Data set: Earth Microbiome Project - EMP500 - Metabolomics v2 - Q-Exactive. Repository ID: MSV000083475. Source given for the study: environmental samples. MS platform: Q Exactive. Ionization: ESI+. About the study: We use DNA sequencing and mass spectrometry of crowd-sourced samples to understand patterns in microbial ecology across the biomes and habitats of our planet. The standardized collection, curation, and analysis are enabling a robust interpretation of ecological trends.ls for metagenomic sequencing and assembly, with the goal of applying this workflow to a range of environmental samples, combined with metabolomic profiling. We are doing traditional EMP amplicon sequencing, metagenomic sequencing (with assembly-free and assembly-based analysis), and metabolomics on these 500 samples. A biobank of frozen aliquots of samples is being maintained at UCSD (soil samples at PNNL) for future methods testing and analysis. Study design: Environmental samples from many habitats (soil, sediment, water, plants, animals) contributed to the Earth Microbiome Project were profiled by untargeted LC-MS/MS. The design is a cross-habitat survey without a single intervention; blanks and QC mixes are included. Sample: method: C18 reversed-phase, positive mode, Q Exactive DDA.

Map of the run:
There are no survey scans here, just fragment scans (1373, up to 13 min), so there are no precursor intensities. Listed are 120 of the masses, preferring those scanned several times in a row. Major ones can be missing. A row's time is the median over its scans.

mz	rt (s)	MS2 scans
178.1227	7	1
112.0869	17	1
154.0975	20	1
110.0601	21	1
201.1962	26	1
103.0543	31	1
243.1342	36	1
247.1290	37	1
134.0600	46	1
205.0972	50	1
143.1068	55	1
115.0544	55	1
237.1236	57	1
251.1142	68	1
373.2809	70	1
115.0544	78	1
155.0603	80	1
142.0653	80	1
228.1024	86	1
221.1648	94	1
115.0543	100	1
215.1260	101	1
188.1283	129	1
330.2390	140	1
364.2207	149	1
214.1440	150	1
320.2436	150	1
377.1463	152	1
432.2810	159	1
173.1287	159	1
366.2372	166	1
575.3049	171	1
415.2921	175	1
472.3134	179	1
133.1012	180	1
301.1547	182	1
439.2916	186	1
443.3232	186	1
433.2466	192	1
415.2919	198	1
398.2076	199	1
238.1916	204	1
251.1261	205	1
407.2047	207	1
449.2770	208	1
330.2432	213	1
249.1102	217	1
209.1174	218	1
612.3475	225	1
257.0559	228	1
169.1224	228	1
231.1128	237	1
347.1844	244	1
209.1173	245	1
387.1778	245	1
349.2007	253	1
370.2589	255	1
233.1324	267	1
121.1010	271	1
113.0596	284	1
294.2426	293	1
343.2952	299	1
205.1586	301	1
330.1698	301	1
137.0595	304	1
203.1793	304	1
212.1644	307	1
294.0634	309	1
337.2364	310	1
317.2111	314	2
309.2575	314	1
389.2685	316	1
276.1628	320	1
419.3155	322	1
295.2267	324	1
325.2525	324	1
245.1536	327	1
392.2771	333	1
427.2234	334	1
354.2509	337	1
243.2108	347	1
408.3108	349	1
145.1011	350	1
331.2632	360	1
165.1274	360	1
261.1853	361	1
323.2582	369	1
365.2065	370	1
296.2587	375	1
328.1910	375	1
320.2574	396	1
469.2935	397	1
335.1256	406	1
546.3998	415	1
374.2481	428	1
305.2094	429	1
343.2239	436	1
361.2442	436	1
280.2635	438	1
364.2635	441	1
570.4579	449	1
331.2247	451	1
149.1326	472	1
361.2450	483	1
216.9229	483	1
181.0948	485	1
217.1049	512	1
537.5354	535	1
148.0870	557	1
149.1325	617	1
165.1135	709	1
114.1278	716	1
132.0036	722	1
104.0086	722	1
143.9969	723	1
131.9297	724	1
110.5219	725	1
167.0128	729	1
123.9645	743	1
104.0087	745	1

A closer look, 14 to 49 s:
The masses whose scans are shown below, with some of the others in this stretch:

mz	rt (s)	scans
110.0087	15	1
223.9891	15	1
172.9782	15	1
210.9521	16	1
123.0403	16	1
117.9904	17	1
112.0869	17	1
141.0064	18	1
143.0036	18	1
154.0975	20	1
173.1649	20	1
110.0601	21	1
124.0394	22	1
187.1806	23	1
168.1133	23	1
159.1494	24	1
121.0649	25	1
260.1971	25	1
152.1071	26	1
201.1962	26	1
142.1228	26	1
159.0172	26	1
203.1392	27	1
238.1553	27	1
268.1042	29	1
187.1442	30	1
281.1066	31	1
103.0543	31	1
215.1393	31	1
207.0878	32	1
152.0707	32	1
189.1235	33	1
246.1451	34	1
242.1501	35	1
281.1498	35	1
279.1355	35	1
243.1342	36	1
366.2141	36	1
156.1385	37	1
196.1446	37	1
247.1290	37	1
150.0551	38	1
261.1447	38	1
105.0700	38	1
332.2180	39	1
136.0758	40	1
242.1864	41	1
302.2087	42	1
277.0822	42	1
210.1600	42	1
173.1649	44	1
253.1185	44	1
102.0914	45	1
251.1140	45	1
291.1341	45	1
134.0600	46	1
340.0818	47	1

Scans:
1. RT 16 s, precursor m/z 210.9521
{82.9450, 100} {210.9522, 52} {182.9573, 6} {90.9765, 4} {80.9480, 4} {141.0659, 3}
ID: Likely inorganic or metal-containing ion. (p = 0.80)

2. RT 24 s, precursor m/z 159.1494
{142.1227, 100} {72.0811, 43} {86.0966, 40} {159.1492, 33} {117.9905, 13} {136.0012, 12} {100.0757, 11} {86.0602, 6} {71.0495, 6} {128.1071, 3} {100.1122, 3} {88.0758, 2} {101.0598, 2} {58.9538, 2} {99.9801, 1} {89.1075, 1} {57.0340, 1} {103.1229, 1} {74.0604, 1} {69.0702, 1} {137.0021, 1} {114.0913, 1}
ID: Likely formula C8H18N2O ([M+H]+, ion C8H19N2O+). (p = 0.97).
Candidates for C8H18N2O [M+H]+, with the chance of each:
- CCC=C(O)NCCCCN (in silico) (0.12)
- none of these (0.88)
Peaks:
- 159.1492 = C8H19N2O+ precursor
- 142.1227 = C8H16NO+ (NH3 lost)
- 100.0757 = C5H10NO+ (C3H9N lost)
- 86.0966 = C5H12N+ (C3H7NO lost)
- 86.0602 = C4H8NO+ (C4H11N lost)
- 72.0811 = C4H10N+ (C4H9NO lost)
- 71.0495 = C4H7O+ (C4H12N2 lost)

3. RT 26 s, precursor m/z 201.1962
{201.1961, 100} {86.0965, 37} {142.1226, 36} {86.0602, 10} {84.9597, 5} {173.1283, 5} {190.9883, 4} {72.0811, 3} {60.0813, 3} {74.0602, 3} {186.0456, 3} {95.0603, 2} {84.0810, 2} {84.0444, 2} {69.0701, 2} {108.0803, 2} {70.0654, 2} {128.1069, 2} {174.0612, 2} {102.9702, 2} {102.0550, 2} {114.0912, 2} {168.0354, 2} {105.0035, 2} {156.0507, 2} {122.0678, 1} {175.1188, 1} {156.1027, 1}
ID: Likely formula C11H25N2O ([M]+, ion C11H25N2O+). (p = 0.76).
Candidates for C11H25N2O [M]+, with the chance of each:
- CCC(=O)NCCCCC[N+](C)(C)C (in silico) (0.18)
- none of these (0.82)
Peaks:
- 201.1961 = C11H25N2O+ precursor
- 142.1226 = C8H16NO+ (C3H9N lost)
- 128.1069 = C7H14NO+ (C4H11N lost)
- 114.0912 = C6H12NO+ (C5H13N lost)
- 108.0803 = C7H10N+
- 86.0965 = C5H12N+ (C6H13NO lost)
- 86.0602 = C4H8NO+ (C7H17N lost)
- 84.0810 = C5H10N+ (C6H15NO lost)
- 84.0444 = C4H6NO+
- 74.0602 = C3H8NO+ (C8H17N lost)
- 72.0811 = C4H10N+ (C7H15NO lost)
- 70.0654 = C4H8N+ (C7H17NO lost)
- 69.0701 = C5H9+ (C6H16N2O lost)
- 60.0813 = C3H10N+ (C8H15NO lost)

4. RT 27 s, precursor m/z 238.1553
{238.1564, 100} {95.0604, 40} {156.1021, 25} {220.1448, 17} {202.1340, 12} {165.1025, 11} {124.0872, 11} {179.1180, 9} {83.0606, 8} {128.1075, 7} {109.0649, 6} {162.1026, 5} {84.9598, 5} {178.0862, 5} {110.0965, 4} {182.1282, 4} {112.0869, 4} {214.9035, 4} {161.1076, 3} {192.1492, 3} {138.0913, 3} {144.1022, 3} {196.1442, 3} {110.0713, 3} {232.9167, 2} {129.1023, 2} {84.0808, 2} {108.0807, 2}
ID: Best ion formula, uncertain: C12H20N3O2+. (p = 0.56).
Peaks:
- 238.1564 = C12H20N3O2+ precursor
- 220.1448 = C12H18N3O+ (H2O lost)
- 202.1340 = C12H16N3+ (2 H2O lost)
- 196.1442 = C10H18N3O+ (C2H2O lost)
- 192.1492 = C11H18N3+ (CH2O2 lost)
- 182.1282 = C9H16N3O+ (C3H4O lost)
- 179.1180 = C10H15N2O+ (C2H5NO lost)
- 178.0862 = C10H12NO2+ (C2H8N2 lost)
- 165.1025 = C9H13N2O+ (C3H7NO lost)
- 162.1026 = C9H12N3+ (C3H8O2 lost)
- 161.1076 = C10H13N2+ (C2H7NO2 lost)
- 156.1021 = C8H14NO2+ (C4H6N2 lost)
- 144.1022 = C7H14NO2+ (C5H6N2 lost)
- 138.0913 = C8H12NO+ (C4H8N2O lost)
- 129.1023 = C6H13N2O+ (C6H7NO lost)
- 128.1075 = C7H14NO+ (C5H6N2O lost)
- 124.0872 = C6H10N3+ (C6H10O2 lost)
- 112.0869 = C5H10N3+ (C7H10O2 lost)
- 110.0965 = C7H12N+ (C5H8N2O2 lost)
- 110.0713 = C5H8N3+ (C7H12O2 lost)
- 109.0649 = C7H9O+ (C5H11N3O lost)
- 108.0807 = C7H10N+ (C5H10N2O2 lost)
- 95.0604 = C5H7N2+ (C7H13NO2 lost)
- 84.0808 = C5H10N+ (C7H10N2O2 lost)
- 83.0606 = C4H7N2+ (C8H13NO2 lost)

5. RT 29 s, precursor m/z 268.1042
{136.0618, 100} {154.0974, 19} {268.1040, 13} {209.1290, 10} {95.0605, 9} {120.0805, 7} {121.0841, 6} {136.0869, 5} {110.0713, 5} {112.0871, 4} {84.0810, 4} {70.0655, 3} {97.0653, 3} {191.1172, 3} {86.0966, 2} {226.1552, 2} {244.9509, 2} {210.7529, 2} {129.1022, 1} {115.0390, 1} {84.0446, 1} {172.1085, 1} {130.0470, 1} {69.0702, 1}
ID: Best ion formula, uncertain: C10H14N5O4+. (p = 0.65).
Candidates for C10H13N5O4 [M+H]+, with the chance of each:
- 2-(hydroxymethyl)-5-(2-imino-1H-purin-9-yl)oxolane-3,4-diol, N=c1nc2c(c[nH]1)ncn2C1OC(CO)C(O)C1O (0.08)
- Adenosine, Nc1ncnc2c1ncn2C1OC(CO)C(O)C1O (0.05)
- none of these (0.87)
Peaks:
- 268.1040 = C10H14N5O4+ precursor
- 154.0974 = C7H12N3O+ (C3H2N2O3 lost)
- 136.0869 = C7H10N3+ (C3H4N2O4 lost)
- 136.0618 = C5H6N5+ (C5H8O4 lost)
- 120.0805 = C8H10N+ (C2H4N4O4 lost)
- 112.0871 = C5H10N3+ (C5H4N2O4 lost)
- 110.0713 = C5H8N3+ (C5H6N2O4 lost)
- 95.0605 = C5H7N2+ (C5H7N3O4 lost)
- 84.0810 = C5H10N+ (C5H4N4O4 lost)

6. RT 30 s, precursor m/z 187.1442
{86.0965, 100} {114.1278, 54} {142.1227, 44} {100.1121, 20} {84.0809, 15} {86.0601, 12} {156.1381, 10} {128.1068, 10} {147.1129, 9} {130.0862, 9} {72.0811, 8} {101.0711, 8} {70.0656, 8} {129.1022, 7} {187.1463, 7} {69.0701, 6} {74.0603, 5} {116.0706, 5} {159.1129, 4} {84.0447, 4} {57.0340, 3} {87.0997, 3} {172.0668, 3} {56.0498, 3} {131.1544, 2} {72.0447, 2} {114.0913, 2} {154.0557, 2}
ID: Best ion formula, uncertain: C9H19N2O2+. May be an in-source fragment. (p = 0.78).
Peaks:
- 187.1463 = C9H19N2O2+ precursor
- 159.1129 = C7H15N2O2+ (C2H4 lost)
- 147.1129 = C6H15N2O2+ (C3H4 lost)
- 142.1227 = C8H16NO+ (CH3NO lost)
- 130.0862 = C6H12NO2+ (C3H7N lost)
- 129.1022 = C6H13N2O+ (C3H6O lost)
- 128.1068 = C7H14NO+ (C2H5NO lost)
- 116.0706 = C5H10NO2+ (C4H9N lost)
- 114.1278 = C7H16N+ (C2H3NO2 lost)
- 101.0711 = C4H9N2O+ (C5H10O lost)
- 100.1121 = C6H14N+ (C3H5NO2 lost)
- 86.0965 = C5H12N+ (C4H7NO2 lost)
- 86.0601 = C4H8NO+ (C5H11NO lost)
- 84.0809 = C5H10N+ (C4H9NO2 lost)
- 74.0603 = C3H8NO+ (C6H11NO lost)
- 72.0811 = C4H10N+ (C5H9NO2 lost)
- 70.0656 = C4H8N+ (C5H11NO2 lost)
- 69.0701 = C5H9+ (C4H10N2O2 lost)

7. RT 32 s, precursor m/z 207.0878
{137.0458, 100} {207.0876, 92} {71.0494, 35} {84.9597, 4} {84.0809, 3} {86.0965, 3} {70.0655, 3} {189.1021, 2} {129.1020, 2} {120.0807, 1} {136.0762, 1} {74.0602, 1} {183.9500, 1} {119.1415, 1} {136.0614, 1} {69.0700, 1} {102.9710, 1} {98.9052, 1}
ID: The ion is C9H11N4O2+. (p = 1.00).
Peaks:
- 207.0876 = C9H11N4O2+ precursor
- 137.0458 = C5H5N4O+ (C4H6O lost)
- 71.0494 = C4H7O+ (C5H4N4O lost)

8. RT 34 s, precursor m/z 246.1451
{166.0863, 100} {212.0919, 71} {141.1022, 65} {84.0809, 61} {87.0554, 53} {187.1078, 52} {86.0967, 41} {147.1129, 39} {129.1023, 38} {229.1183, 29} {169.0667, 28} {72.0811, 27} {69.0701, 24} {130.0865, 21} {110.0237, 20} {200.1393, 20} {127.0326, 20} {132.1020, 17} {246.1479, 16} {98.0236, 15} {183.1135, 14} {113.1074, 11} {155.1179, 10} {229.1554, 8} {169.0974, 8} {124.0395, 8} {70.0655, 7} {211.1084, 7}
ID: Likely formula C10H19N3O4 ([M+H]+, ion C10H20N3O4+). (p = 0.95).
Candidates for C10H19N3O4 [M+H]+, with the chance of each:
- Asparaginyl-Isoleucine, CCC(C)C(NC(=O)C(N)CC(N)=O)C(=O)O (0.18)
- Asn-Leu, CC(C)CC(NC(=O)C(N)CC(N)=O)C(=O)O (0.04)
- none of these (0.78)
Peaks:
- 229.1183 = C10H17N2O4+ (NH3 lost)
- 211.1084 = C10H15N2O3+ (H2O + NH3 lost)
- 200.1393 = C9H18N3O2+ (CH2O2 lost)
- 187.1078 = C8H15N2O3+ (C2H5NO lost)
- 183.1135 = C9H15N2O2+ (CH5NO2 lost)
- 169.0974 = C8H13N2O2+ (C2H7NO2 lost)
- 166.0863 = C9H12NO2+
- 155.1179 = C8H15N2O+ (C2H5NO3 lost)
- 147.1129 = C6H15N2O2+ (C4H5NO2 lost)
- 141.1022 = C7H13N2O+ (C3H7NO3 lost)
- 132.1020 = C6H14NO2+ (C4H6N2O2 lost)
- 130.0865 = C6H12NO2+ (C4H8N2O2 lost)
- 129.1023 = C6H13N2O+ (C4H7NO3 lost)
- 124.0395 = C6H6NO2+
- 113.1074 = C6H13N2+ (C4H7NO4 lost)
- 110.0237 = C5H4NO2+
- 98.0236 = C4H4NO2+ (C6H16N2O2 lost)
- 87.0554 = C3H7N2O+ (C7H13NO3 lost)
- 86.0967 = C5H12N+ (C5H8N2O4 lost)
- 84.0809 = C5H10N+ (C5H10N2O4 lost)
- 72.0811 = C4H10N+ (C6H10N2O4 lost)
- 70.0655 = C4H8N+ (C6H12N2O4 lost)
- 69.0701 = C5H9+ (C5H11N3O4 lost)

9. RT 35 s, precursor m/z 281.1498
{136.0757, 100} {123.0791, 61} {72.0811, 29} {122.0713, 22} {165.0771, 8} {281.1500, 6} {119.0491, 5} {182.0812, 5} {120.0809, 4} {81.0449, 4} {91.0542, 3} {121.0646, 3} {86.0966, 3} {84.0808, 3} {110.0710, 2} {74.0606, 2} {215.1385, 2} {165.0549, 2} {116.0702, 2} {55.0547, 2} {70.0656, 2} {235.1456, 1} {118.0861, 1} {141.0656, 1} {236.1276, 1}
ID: Likely formula C14H20N2O4 ([M+H]+, ion C14H21N2O4+). (p = 0.94).
Candidates for C14H20N2O4 [M+H]+, with the chance of each:
- 2-(5-aminopentanoylamino)-3-(4-hydroxyphenyl)propanoic acid, NCCCCC(=O)NC(Cc1ccc(O)cc1)C(=O)O (0.07)
- Val-Tyr, CC(C)C(N)C(=O)NC(Cc1ccc(O)cc1)C(=O)O (0.06)
- none of these (0.87)
Peaks:
- 281.1500 = C14H21N2O4+ precursor
- 182.0812 = C9H12NO3+ (C5H9NO lost)
- 136.0757 = C8H10NO+ (C6H11NO3 lost)
- 120.0809 = C8H10N+ (C6H11NO4 lost)
- 119.0491 = C8H7O+ (C6H14N2O3 lost)
- 72.0811 = C4H10N+

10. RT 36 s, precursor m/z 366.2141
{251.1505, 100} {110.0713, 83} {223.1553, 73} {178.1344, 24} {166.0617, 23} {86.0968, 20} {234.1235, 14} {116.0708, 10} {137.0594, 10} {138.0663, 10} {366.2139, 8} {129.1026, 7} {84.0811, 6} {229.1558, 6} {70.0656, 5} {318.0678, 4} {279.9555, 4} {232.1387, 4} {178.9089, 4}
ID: Likely formula C17H27N5O4 ([M+H]+, ion C17H28N5O4+). (p = 0.97).
Candidates for C17H27N5O4 [M+H]+, with the chance of each:
- CC(C)CC(NC(=O)C(N)Cc1cnc[nH]1)C(=O)N1CCCC1C(=O)O (0.44)
- CCC(C)C(NC(=O)C(N)Cc1cnc[nH]1)C(=O)N1CCCC1C(=O)O (0.16)
- none of these (0.40)
Peaks:
- 366.2139 = C17H28N5O4+ precursor
- 251.1505 = C12H19N4O2+ (C5H9NO2 lost)
- 234.1235 = C12H16N3O2+ (C5H12N2O2 lost)
- 223.1553 = C11H19N4O+ (C6H9NO3 lost)
- 178.1344 = C10H16N3+ (C7H12N2O4 lost)
- 166.0617 = C7H8N3O2+
- 138.0663 = C6H8N3O+
- 137.0594 = C8H9O2+
- 129.1026 = C6H13N2O+
- 116.0708 = C5H10NO2+
- 110.0713 = C5H8N3+
- 86.0968 = C5H12N+
- 84.0811 = C5H10N+
- 70.0656 = C4H8N+

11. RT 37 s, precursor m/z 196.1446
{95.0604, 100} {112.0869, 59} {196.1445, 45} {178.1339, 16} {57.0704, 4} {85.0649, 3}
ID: The ion is C10H18N3O+. (p = 1.00).
Peaks:
- 196.1445 = C10H18N3O+ precursor
- 178.1339 = C10H16N3+ (H2O lost)
- 112.0869 = C5H10N3+ (C5H8O lost)
- 95.0604 = C5H7N2+ (C5H11NO lost)
- 57.0704 = C4H9+ (C6H9N3O lost)

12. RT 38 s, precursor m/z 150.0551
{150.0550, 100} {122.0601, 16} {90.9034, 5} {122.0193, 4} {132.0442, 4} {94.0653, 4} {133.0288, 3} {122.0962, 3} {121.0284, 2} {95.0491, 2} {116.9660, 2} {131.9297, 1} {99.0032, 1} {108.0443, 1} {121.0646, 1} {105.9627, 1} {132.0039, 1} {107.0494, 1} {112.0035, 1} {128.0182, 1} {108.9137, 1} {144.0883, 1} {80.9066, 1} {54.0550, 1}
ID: The ion is C8H8NO2+. (p = 1.00).
Peaks:
- 150.0550 = C8H8NO2+ precursor
- 133.0288 = C8H5O2+ (NH3 lost)
- 132.0442 = C8H6NO+ (H2O lost)
- 122.0601 = C7H8NO+ (CO lost)
- 121.0284 = C7H5O2+ (CH3N lost)
- 108.0443 = C6H6NO+ (C2H2O lost)
- 107.0494 = C7H7O+ (HNCO lost)
- 95.0491 = C6H7O+ (C2HNO lost)
- 94.0653 = C6H8N+ (C2O2 lost)

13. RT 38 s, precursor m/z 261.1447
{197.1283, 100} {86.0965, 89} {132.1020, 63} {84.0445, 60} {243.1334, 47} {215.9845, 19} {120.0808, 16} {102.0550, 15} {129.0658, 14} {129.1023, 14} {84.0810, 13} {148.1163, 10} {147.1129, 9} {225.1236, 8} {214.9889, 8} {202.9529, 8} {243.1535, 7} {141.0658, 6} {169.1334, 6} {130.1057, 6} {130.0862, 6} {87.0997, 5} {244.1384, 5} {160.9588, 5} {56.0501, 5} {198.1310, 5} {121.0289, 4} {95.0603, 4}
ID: Likely formula C11H20N2O5 ([M+H]+, ion C11H21N2O5+). (p = 0.96).
Candidates for C11H20N2O5 [M+H]+, with the chance of each:
- glutamylisoleucine, CCC(C)C(NC(=O)C(N)CCC(=O)O)C(=O)O (0.43)
- Glu-Leu, CC(C)CC(NC(=O)C(N)CCC(=O)O)C(=O)O (0.03)
- gamma-Glu-Ile, CCC(C)C(NC(=O)CCC(N)C(=O)O)C(=O)O (0.03)
- none of these (0.51)
Peaks:
- 243.1334 = C11H19N2O4+ (H2O lost)
- 225.1236 = C11H17N2O3+ (2 H2O lost)
- 197.1283 = C10H17N2O2+ (CH2O2 + H2O lost)
- 169.1334 = C9H17N2O+ (C2H4O4 lost)
- 147.1129 = C6H15N2O2+ (C5H6O3 lost)
- 141.0658 = C6H9N2O2+ (C5H12O3 lost)
- 132.1020 = C6H14NO2+ (C5H7NO3 lost)
- 130.0862 = C6H12NO2+ (C5H9NO3 lost)
- 129.1023 = C6H13N2O+ (C5H8O4 lost)
- 129.0658 = C5H9N2O2+ (C6H12O3 lost)
- 121.0289 = C7H5O2+
- 120.0808 = C8H10N+
- 102.0550 = C4H8NO2+ (C7H13NO3 lost)
- 95.0603 = C5H7N2+ (C6H14O5 lost)
- 86.0965 = C5H12N+ (C6H9NO5 lost)
- 84.0810 = C5H10N+ (C6H11NO5 lost)
- 84.0445 = C4H6NO+ (C7H15NO4 lost)
- 56.0501 = C3H6N+

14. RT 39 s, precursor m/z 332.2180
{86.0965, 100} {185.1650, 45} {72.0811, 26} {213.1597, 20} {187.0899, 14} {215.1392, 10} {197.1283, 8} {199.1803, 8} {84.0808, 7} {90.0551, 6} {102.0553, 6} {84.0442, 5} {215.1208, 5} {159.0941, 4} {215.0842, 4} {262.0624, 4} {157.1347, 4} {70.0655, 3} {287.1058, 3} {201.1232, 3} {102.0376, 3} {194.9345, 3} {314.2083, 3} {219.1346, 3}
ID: Likely formula C15H29N3O5 ([M+H]+, ion C15H30N3O5+). (p = 0.96).
Candidates for C15H29N3O5 [M+H]+, with the chance of each:
- Leu-Val-Thr, CC(C)CC(N)C(=O)NC(C(=O)NC(C(=O)O)C(C)O)C(C)C (0.09)
- Val-Leu-Thr, CC(C)CC(NC(=O)C(N)C(C)C)C(=O)NC(C(=O)O)C(C)O (0.05)
- Ile-Val-Thr, CCC(C)C(N)C(=O)NC(C(=O)NC(C(=O)O)C(C)O)C(C)C (0.04)
- none of these (0.82)
Peaks:
- 215.1392 = C10H19N2O3+ (C5H11NO2 lost)
- 213.1597 = C11H21N2O2+ (C4H9NO3 lost)
- 199.1803 = C11H23N2O+ (C4H7NO4 lost)
- 197.1283 = C10H17N2O2+ (C5H13NO3 lost)
- 185.1650 = C10H21N2O+ (C5H9NO4 lost)
- 102.0553 = C4H8NO2+
- 90.0551 = C3H8NO2+
- 86.0965 = C5H12N+
- 84.0808 = C5H10N+
- 84.0442 = C4H6NO+
- 72.0811 = C4H10N+

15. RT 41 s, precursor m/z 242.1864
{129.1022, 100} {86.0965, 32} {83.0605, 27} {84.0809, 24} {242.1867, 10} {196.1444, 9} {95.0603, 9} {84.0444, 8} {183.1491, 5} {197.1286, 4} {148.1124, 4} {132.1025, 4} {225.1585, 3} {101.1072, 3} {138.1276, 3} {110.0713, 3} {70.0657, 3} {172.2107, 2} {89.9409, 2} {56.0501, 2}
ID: The ion is C12H24N3O2+. (p = 0.98). Likely class: Carboxylic acids and derivatives.
Peaks:
- 242.1867 = C12H24N3O2+ precursor
- 197.1286 = C10H17N2O2+ (C2H7N lost)
- 196.1444 = C10H18N3O+ (C2H6O lost)
- 183.1491 = C10H19N2O+ (C2H5NO lost)
- 129.1022 = C6H13N2O+ (C6H11NO lost)
- 95.0603 = C5H7N2+ (C7H17NO2 lost)
- 86.0965 = C5H12N+ (C7H12N2O2 lost)
- 84.0809 = C5H10N+ (C7H14N2O2 lost)
- 84.0444 = C4H6NO+ (C8H18N2O lost)
- 83.0605 = C4H7N2+ (C8H17NO2 lost)

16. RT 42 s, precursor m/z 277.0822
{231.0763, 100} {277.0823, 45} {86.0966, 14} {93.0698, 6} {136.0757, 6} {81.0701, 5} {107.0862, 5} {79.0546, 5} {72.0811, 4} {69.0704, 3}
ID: Best ion formula, uncertain: C13H13N2O5+. (p = 0.51).
Peaks:
- 277.0823 = C13H13N2O5+ precursor
- 231.0763 = C12H11N2O3+ (CH2O2 lost)
- 136.0757 = C8H10NO+ (C5H3NO4 lost)
- 93.0698 = C7H9+ (C6H4N2O5 lost)
- 81.0701 = C6H9+ (C7H4N2O5 lost)
- 79.0546 = C6H7+ (C7H6N2O5 lost)

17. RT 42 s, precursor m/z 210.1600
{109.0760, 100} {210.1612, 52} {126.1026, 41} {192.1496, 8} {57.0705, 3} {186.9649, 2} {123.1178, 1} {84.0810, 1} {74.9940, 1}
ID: Likely formula C11H19N3O ([M+H]+, ion C11H20N3O+). (p = 0.99). Likely class: Fatty Acyls.
Peaks:
- 210.1612 = C11H20N3O+ precursor
- 192.1496 = C11H18N3+ (H2O lost)
- 126.1026 = C6H12N3+ (C5H8O lost)
- 109.0760 = C6H9N2+ (C5H11NO lost)

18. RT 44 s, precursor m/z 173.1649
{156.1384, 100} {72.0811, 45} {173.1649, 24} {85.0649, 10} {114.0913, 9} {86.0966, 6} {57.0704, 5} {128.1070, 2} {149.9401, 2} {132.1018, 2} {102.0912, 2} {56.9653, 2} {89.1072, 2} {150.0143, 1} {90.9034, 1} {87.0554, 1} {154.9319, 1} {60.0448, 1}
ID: Likely formula C9H20N2O ([M+H]+, ion C9H21N2O+). (p = 0.99).
Peaks:
- 173.1649 = C9H21N2O+ precursor
- 156.1384 = C9H18NO+ (NH3 lost)
- 114.0913 = C6H12NO+ (C3H9N lost)
- 86.0966 = C5H12N+ (C4H9NO lost)
- 85.0649 = C5H9O+ (C4H12N2 lost)
- 72.0811 = C4H10N+ (C5H11NO lost)
- 57.0704 = C4H9+ (C5H12N2O lost)

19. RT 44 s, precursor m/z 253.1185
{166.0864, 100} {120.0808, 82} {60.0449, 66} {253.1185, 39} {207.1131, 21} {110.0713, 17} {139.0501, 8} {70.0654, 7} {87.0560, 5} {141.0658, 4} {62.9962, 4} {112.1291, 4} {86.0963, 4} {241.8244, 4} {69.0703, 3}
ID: Level 3: C12H16N2O4 | [M+H]+ | Ser-phe or isomer | C(=O)(O)C(Cc1ccccc1)NC(=O)C(N)CO.
Peaks:
- 253.1185 = C12H17N2O4+ precursor
- 207.1131 = C11H15N2O2+ (CH2O2 lost)
- 166.0864 = C9H12NO2+ (C3H5NO2 lost)
- 139.0501 = C6H7N2O2+ (C6H10O2 lost)
- 120.0808 = C8H10N+ (C4H7NO4 lost)
- 87.0560 = C3H7N2O+ (C9H10O3 lost)
- 86.0963 = C5H12N+ (C7H5NO4 lost)
- 70.0654 = C4H8N+ (C8H9NO4 lost)
- 69.0703 = C5H9+ (C7H8N2O4 lost)
- 60.0449 = C2H6NO+ (C10H11NO3 lost)

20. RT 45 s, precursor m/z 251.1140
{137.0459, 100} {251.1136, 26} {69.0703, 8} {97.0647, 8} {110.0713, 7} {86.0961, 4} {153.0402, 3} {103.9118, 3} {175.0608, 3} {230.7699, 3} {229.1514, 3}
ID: Best ion formula, uncertain: C11H15N4O3+. (p = 0.75).
Peaks:
- 251.1136 = C11H15N4O3+ precursor
- 137.0459 = C5H5N4O+ (C6H10O2 lost)
- 110.0713 = C5H8N3+ (C6H7NO3 lost)
- 97.0647 = C6H9O+ (C5H6N4O2 lost)
- 69.0703 = C5H9+ (C6H6N4O3 lost)

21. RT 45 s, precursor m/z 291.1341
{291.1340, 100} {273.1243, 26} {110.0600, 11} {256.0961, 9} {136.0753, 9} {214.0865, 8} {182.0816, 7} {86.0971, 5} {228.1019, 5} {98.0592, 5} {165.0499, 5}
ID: Likely formula C15H18N2O4 ([M+H]+, ion C15H19N2O4+). (p = 0.79).
Peaks:
- 291.1340 = C15H19N2O4+ precursor
- 273.1243 = C15H17N2O3+ (H2O lost)
- 256.0961 = C15H14NO3+ (H2O + NH3 lost)
- 228.1019 = C14H14NO2+ (CH5NO2 lost)
- 214.0865 = C13H12NO2+ (C2H7NO2 lost)
- 182.0816 = C9H12NO3+ (C6H7NO lost)
- 136.0753 = C8H10NO+ (C7H9NO3 lost)
- 110.0600 = C6H8NO+ (C9H11NO3 lost)
- 98.0592 = C5H8NO+ (C10H11NO3 lost)
- 86.0971 = C5H12N+

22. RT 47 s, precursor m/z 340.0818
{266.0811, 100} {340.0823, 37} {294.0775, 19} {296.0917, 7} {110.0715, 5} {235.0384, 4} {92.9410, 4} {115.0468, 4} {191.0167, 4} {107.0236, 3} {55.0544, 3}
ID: Best ion formula, uncertain: C18H14NO6+. (p = 0.87).
Peaks:
- 340.0823 = C18H14NO6+ precursor
- 296.0917 = C17H14NO4+ (CO2 lost)
- 266.0811 = C16H12NO3+ (C2H2O3 lost)

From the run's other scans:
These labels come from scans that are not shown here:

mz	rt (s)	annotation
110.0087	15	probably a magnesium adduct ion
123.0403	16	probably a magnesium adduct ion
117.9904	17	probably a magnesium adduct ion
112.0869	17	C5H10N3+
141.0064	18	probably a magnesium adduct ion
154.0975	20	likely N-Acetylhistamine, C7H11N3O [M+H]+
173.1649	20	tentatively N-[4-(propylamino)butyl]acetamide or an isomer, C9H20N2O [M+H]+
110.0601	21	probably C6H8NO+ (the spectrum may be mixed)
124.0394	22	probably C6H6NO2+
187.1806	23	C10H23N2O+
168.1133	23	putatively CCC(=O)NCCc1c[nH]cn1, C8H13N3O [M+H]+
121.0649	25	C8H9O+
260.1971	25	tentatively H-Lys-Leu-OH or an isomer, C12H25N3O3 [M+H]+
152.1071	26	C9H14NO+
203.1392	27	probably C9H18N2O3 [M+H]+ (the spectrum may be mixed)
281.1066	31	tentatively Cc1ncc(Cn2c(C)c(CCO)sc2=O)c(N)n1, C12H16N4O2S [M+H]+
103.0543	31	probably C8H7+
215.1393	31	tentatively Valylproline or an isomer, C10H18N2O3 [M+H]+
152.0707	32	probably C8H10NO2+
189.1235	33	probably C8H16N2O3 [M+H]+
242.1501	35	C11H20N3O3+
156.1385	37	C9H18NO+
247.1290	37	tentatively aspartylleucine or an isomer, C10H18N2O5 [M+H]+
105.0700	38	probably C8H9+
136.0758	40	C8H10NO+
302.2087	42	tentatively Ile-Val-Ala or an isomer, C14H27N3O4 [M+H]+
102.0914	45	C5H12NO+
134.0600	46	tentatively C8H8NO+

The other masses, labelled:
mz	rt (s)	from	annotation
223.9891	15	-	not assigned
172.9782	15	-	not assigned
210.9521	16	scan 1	probably an inorganic or metal-containing ion
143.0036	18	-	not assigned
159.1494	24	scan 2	probably C8H18N2O [M+H]+
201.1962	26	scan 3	probably C11H25N2O [M]+
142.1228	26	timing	probably [M+H-NH3]+ of the molecule that gives 159.1494 (C8H18N2O)
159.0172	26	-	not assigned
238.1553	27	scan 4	tentatively C12H20N3O2+
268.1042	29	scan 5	tentatively C10H14N5O4+
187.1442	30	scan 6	tentatively C9H19N2O2+
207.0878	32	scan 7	C9H11N4O2+
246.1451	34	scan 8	probably C10H19N3O4 [M+H]+
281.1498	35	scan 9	probably C14H20N2O4 [M+H]+
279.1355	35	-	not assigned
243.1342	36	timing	probably [M+H-H2O]+ of the molecule that gives 261.1447 (C11H20N2O5)
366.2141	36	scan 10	probably C17H27N5O4 [M+H]+
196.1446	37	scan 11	C10H18N3O+
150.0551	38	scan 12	C8H8NO2+
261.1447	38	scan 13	probably C11H20N2O5 [M+H]+
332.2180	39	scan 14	probably C15H29N3O5 [M+H]+
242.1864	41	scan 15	C12H24N3O2+
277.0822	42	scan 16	tentatively C13H13N2O5+
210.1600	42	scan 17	probably C11H19N3O [M+H]+
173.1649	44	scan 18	probably C9H20N2O [M+H]+
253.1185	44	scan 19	tentatively Ser-phe or an isomer, C12H16N2O4 [M+H]+
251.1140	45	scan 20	tentatively C11H15N4O3+
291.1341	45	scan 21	probably C15H18N2O4 [M+H]+
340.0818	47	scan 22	tentatively C18H14NO6+

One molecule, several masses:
- At 24 s, 2 masses probably come from one molecule, C8H18N2O: 159.1494 [M+H]+ and 142.1228 [M+H-NH3]+.
- At 38 s, 2 masses probably come from one molecule, C11H20N2O5: 261.1447 [M+H]+ and 243.1342 [M+H-H2O]+.